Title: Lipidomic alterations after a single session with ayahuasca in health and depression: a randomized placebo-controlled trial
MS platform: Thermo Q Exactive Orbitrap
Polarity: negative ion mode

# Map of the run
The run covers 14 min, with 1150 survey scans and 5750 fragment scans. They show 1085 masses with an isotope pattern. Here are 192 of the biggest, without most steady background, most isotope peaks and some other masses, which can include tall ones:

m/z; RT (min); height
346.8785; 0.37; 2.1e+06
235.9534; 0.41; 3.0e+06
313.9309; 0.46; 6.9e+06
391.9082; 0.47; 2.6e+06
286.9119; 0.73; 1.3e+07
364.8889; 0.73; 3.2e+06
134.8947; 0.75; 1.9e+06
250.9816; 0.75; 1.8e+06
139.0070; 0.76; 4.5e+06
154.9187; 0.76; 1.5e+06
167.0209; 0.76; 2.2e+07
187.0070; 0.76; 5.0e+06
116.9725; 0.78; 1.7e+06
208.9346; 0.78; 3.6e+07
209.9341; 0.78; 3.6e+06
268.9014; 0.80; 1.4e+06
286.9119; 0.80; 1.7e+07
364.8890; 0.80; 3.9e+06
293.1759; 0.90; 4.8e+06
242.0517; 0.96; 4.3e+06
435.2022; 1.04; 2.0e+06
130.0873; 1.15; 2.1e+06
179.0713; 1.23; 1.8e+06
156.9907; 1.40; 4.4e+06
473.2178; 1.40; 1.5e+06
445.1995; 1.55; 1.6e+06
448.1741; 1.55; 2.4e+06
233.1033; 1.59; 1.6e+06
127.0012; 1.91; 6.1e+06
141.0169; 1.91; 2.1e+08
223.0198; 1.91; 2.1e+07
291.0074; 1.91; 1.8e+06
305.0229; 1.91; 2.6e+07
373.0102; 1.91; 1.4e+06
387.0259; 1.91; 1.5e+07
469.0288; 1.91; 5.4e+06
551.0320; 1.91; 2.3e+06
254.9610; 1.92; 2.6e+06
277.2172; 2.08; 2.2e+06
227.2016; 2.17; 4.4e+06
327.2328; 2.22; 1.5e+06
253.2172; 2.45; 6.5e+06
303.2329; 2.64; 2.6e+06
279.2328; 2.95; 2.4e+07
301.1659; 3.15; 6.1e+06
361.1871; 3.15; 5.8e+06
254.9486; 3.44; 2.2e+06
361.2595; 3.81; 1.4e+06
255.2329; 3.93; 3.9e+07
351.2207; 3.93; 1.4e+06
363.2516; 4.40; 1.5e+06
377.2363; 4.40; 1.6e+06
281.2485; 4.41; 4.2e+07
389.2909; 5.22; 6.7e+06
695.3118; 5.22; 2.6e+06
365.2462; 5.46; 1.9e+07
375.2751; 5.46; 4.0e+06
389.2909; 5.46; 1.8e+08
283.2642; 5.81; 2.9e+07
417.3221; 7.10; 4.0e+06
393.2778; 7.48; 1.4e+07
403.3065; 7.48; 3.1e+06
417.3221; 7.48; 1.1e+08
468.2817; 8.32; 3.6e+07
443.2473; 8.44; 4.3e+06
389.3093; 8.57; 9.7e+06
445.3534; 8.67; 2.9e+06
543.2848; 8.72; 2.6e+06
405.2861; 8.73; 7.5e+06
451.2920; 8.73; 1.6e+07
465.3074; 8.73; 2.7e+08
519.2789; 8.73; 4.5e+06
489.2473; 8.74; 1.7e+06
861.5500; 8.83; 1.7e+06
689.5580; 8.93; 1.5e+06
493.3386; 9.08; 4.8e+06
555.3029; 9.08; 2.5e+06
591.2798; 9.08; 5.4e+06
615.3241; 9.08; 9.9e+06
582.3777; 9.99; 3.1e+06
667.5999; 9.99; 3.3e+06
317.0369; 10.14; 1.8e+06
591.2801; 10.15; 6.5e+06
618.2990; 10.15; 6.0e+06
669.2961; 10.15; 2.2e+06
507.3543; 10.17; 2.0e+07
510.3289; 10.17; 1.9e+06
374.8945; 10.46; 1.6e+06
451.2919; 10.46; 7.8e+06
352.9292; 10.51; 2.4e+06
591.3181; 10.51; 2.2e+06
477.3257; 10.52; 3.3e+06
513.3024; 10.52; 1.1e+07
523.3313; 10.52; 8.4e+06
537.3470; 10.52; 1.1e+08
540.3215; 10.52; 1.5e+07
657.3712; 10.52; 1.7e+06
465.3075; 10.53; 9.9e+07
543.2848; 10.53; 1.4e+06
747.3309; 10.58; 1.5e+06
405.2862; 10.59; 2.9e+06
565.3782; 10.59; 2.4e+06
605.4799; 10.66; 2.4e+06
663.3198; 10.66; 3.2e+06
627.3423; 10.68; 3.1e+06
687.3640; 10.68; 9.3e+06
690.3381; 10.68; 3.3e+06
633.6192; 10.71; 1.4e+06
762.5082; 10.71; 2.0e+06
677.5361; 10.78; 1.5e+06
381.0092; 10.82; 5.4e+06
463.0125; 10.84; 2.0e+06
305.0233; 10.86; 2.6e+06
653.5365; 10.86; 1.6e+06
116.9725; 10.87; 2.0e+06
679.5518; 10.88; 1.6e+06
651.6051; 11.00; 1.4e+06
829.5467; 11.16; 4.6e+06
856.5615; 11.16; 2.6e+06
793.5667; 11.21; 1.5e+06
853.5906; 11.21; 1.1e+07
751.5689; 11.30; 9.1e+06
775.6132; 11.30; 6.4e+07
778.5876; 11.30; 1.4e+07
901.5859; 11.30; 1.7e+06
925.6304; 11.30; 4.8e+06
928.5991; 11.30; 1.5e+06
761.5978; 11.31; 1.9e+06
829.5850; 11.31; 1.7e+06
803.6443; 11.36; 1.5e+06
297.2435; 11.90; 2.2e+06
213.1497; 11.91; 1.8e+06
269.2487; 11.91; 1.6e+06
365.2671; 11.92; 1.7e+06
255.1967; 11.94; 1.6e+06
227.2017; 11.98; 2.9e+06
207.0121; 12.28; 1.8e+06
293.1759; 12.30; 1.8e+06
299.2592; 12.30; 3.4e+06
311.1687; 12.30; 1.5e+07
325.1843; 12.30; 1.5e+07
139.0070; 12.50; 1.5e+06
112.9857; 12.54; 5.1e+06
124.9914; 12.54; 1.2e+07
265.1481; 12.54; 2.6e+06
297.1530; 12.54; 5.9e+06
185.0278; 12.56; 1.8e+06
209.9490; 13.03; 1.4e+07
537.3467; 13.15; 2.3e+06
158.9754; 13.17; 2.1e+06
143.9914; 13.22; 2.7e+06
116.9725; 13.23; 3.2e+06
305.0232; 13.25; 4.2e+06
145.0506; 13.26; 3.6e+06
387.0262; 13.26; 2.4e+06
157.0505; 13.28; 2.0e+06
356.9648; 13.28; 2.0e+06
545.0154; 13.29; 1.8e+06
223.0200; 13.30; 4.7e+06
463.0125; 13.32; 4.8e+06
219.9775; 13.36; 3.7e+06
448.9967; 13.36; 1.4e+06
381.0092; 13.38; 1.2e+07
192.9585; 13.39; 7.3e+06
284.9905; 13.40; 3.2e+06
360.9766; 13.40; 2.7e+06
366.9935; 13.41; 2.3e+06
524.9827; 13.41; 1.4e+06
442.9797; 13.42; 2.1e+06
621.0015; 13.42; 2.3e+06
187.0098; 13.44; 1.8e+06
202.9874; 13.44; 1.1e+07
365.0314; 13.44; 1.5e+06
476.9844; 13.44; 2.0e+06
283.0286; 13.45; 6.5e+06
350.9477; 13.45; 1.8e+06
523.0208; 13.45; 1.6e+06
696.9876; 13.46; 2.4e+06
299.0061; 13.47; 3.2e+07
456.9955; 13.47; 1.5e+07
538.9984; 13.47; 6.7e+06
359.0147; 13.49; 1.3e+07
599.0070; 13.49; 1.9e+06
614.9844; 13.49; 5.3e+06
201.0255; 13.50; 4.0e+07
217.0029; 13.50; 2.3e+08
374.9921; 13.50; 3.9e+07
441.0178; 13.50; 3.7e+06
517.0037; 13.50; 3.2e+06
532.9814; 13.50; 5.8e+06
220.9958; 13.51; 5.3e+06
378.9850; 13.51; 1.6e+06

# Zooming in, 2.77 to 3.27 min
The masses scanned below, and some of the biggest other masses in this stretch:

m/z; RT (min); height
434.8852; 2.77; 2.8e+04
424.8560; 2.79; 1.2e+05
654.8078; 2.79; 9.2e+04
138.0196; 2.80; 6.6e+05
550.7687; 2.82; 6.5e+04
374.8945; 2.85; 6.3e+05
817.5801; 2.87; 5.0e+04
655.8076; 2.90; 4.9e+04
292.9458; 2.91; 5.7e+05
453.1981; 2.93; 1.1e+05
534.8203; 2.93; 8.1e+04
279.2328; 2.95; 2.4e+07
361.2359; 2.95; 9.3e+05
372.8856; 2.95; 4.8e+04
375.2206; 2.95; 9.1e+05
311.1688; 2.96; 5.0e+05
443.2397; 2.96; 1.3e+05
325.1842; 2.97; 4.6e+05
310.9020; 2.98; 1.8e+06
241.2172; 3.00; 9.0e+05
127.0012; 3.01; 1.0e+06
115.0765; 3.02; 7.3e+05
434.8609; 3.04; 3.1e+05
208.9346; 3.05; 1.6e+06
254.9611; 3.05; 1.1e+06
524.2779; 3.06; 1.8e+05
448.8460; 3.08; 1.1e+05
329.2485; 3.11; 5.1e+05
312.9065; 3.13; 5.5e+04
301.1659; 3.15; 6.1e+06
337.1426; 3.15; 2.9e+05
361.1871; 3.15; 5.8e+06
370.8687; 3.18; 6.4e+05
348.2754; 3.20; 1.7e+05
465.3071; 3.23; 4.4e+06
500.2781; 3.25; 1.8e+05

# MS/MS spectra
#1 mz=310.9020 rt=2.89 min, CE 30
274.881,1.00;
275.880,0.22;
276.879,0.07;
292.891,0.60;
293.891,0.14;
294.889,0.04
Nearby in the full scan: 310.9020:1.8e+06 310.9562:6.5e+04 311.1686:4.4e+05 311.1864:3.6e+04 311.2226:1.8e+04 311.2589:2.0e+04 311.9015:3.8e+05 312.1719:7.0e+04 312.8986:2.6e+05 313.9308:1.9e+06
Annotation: Likely inorganic or metal-containing ion. (p = 0.80)

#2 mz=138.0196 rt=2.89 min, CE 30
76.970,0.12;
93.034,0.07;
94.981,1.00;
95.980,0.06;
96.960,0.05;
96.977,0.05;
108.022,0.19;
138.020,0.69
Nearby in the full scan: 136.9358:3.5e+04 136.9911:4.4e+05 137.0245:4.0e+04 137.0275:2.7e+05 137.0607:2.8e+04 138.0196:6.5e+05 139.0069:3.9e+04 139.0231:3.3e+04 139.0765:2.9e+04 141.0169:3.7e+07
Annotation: The ion is C6H4NO3-. Much of the strong signal is not assigned to this ion.

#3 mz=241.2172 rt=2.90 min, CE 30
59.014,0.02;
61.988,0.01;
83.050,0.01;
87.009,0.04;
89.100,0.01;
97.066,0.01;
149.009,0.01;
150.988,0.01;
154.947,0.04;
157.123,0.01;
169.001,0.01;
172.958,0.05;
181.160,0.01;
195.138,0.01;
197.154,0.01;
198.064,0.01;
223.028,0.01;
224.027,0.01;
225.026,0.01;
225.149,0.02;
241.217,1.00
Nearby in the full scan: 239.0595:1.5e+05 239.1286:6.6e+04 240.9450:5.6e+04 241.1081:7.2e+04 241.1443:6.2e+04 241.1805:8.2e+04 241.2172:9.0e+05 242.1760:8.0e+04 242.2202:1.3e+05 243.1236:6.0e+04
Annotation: Tentative composition C15H29O2-.

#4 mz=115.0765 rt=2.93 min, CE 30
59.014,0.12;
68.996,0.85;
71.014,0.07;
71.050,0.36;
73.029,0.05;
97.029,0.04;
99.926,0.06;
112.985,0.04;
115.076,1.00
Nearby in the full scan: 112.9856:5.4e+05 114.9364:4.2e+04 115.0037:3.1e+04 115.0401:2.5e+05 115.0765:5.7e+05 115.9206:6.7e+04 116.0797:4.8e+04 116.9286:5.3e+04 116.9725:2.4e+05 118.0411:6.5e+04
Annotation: C6H11O2-; most likely C6H12O2 as [M-H]-. No structure assigned.

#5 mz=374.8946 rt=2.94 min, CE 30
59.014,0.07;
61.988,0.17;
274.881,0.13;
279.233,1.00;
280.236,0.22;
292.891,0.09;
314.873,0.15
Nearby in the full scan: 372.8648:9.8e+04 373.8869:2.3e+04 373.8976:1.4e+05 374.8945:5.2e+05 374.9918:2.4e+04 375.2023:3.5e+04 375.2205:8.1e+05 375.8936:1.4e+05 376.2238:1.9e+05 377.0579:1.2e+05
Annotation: Likely inorganic or metal-containing ion. A better scan would help confirm this. (p = 0.78) The spectrum may be mixed.

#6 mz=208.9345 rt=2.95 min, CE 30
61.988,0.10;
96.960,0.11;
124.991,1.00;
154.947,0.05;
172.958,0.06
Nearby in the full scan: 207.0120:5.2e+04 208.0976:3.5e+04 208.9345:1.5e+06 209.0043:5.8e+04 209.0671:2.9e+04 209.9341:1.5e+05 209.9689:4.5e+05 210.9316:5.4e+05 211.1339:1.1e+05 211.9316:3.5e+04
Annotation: Tentative formulas, best first: C5H3Cl2N2OS-, score 0.24. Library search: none.

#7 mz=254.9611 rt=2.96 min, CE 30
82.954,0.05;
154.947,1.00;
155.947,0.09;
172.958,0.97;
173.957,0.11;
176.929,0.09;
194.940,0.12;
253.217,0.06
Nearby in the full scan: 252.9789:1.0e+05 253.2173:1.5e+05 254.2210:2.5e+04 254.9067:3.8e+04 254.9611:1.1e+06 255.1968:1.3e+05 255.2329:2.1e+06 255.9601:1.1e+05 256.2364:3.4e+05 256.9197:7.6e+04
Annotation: Likely inorganic or metal-containing ion. (p = 0.80) The spectrum may be mixed.

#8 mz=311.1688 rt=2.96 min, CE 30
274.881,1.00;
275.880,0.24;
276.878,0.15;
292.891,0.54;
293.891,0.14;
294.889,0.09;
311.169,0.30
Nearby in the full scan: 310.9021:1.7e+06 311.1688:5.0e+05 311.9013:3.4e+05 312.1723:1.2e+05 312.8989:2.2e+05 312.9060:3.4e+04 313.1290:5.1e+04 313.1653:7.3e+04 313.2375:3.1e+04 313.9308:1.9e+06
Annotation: C17H27O3S-; most likely C17H28O3S as [M-H]-. No structure assigned. Much of the strong signal is not assigned to this ion. The spectrum may be mixed.

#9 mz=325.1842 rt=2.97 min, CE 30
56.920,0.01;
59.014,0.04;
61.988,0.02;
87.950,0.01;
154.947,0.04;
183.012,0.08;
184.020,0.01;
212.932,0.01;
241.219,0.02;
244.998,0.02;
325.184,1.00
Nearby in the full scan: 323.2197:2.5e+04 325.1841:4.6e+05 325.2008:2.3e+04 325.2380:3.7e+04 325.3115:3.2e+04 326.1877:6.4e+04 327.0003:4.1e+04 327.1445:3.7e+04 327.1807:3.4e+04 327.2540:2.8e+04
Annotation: The ion is C18H29O3S-. (p = 0.96). Class: Benzene and substituted derivatives. A better scan would help confirm this.
Peak assignments: 59.014 C2H3O2-; 183.012 C8H7O3S-; 184.020 C8H8O3S-•; 325.184 precursor

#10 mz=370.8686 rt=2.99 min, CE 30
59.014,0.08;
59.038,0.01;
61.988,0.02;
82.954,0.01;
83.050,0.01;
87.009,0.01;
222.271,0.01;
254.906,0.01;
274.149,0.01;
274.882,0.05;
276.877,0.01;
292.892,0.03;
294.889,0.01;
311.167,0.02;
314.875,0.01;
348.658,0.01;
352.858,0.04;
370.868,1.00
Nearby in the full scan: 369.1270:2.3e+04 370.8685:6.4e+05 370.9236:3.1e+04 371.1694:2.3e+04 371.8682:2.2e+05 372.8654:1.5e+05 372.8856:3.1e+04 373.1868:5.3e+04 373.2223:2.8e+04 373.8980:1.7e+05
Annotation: Likely salt cluster ion: C2H4N2O10Cl2Na2K-. A better scan would help confirm this. (p = 0.81)

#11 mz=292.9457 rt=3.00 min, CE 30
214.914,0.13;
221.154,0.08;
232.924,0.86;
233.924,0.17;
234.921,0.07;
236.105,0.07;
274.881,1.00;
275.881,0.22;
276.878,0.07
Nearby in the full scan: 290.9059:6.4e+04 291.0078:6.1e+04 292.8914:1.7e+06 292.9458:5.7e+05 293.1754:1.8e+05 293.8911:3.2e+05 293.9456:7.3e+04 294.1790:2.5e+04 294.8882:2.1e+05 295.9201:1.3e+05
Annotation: Likely inorganic or metal-containing ion. (p = 0.80) The spectrum may be mixed.

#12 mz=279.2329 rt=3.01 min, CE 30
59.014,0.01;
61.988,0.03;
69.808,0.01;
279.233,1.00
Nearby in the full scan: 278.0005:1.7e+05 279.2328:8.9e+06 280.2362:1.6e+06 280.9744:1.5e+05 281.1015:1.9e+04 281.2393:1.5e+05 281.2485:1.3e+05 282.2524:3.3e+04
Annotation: The ion is C18H31O2-. A better scan would help confirm this.

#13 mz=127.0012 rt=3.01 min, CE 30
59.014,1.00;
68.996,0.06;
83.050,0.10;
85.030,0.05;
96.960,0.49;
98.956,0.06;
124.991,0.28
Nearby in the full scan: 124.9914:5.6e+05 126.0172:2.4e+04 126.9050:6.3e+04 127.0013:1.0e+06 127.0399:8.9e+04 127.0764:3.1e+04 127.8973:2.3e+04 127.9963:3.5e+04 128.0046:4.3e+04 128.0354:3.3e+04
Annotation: By mass alone: 59.014 C2H3O2-. Formula: undetermined. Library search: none.

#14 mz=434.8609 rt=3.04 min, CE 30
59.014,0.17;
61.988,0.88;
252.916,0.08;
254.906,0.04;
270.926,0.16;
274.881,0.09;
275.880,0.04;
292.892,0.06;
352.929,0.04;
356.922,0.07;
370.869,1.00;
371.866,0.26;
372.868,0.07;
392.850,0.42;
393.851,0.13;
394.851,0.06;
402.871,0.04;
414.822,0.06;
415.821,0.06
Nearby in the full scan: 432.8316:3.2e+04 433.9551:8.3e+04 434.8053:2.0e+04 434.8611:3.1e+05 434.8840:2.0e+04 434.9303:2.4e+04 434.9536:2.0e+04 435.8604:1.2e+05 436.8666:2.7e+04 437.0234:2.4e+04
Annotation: Likely inorganic or metal-containing ion. (p = 0.80)

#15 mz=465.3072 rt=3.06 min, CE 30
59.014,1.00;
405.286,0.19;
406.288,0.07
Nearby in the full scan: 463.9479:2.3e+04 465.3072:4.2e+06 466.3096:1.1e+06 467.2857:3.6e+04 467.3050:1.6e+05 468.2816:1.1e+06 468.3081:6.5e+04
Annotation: Losses from the precursor: C2H4O2 to 405.286. Tentative formulas, best first: C23H45O9-, score 0.89. If C23H45O9-: assigned product ions: 405.286 C21H41O7-, 59.014 C2H3O2-. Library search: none.

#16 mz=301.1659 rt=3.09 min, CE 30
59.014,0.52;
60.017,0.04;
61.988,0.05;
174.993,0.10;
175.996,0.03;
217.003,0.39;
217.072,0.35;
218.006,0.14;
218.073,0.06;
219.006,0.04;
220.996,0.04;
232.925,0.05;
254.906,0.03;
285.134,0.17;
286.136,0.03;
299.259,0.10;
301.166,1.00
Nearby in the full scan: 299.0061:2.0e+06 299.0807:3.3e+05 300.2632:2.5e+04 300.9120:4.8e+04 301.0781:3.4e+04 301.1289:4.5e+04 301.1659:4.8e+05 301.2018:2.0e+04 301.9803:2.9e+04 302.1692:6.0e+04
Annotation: Tentative composition C15H25O6-. The call may need more than this one scan. (p = 0.84).
Peak assignments: 59.014 C2H3O2-; 217.072 C9H13O6- (loss of C6H12); 285.134 C14H21O6- (loss of CH4); 301.166 precursor

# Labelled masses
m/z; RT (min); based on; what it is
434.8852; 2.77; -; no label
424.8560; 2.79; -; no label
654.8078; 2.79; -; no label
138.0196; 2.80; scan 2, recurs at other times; probably C6H4NO3- (the spectrum may be mixed) (perhaps background, or a peak's tail)
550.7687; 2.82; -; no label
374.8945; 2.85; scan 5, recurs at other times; probably an inorganic or metal-containing ion (perhaps background, or a peak's tail)
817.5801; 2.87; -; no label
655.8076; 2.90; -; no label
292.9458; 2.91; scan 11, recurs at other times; probably an inorganic or metal-containing ion (perhaps background, or a peak's tail)
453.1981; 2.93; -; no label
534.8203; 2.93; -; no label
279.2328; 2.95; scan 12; probably C18H31O2-
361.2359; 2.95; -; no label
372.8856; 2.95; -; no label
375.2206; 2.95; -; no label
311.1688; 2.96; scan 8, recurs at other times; probably C17H28O3S [M-H]- (the spectrum may be mixed) (perhaps background, or a peak's tail)
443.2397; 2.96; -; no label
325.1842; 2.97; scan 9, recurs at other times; probably C18H29O3S- (perhaps background, or a peak's tail)
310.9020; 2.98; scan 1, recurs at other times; probably an inorganic or metal-containing ion (perhaps background, or a peak's tail)
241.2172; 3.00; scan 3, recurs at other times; tentatively C15H29O2- (perhaps background, or a peak's tail)
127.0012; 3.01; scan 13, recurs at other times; no label (perhaps background, or a peak's tail)
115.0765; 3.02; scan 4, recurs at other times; probably C6H12O2 [M-H]- (perhaps background, or a peak's tail)
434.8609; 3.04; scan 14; probably an inorganic or metal-containing ion
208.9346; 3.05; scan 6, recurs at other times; no label (perhaps background, or a peak's tail)
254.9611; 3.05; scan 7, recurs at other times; probably an inorganic or metal-containing ion (perhaps background, or a peak's tail)
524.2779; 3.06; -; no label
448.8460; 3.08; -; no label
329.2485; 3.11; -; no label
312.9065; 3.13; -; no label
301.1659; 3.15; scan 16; tentatively C15H25O6-, which with 361.1871 and 337.1426 fits [M-H]- of C15H26O6
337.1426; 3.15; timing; probably [M+Cl]- of the molecule that gives 301.1659 (tentatively C15H26O6)
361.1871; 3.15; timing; probably [M+CH3COO]- of the molecule that gives 301.1659 (tentatively C15H26O6)
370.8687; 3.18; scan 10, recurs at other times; probably a salt cluster ion (perhaps background, or a peak's tail)
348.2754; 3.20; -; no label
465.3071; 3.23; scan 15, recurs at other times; no label (perhaps background, or a peak's tail)
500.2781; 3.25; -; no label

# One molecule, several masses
- At 3.15 min, 3 masses probably come from one molecule, C15H26O6: 301.1659 [M-H]-, 361.1871 [M+CH3COO]- and 337.1426 [M+Cl]-.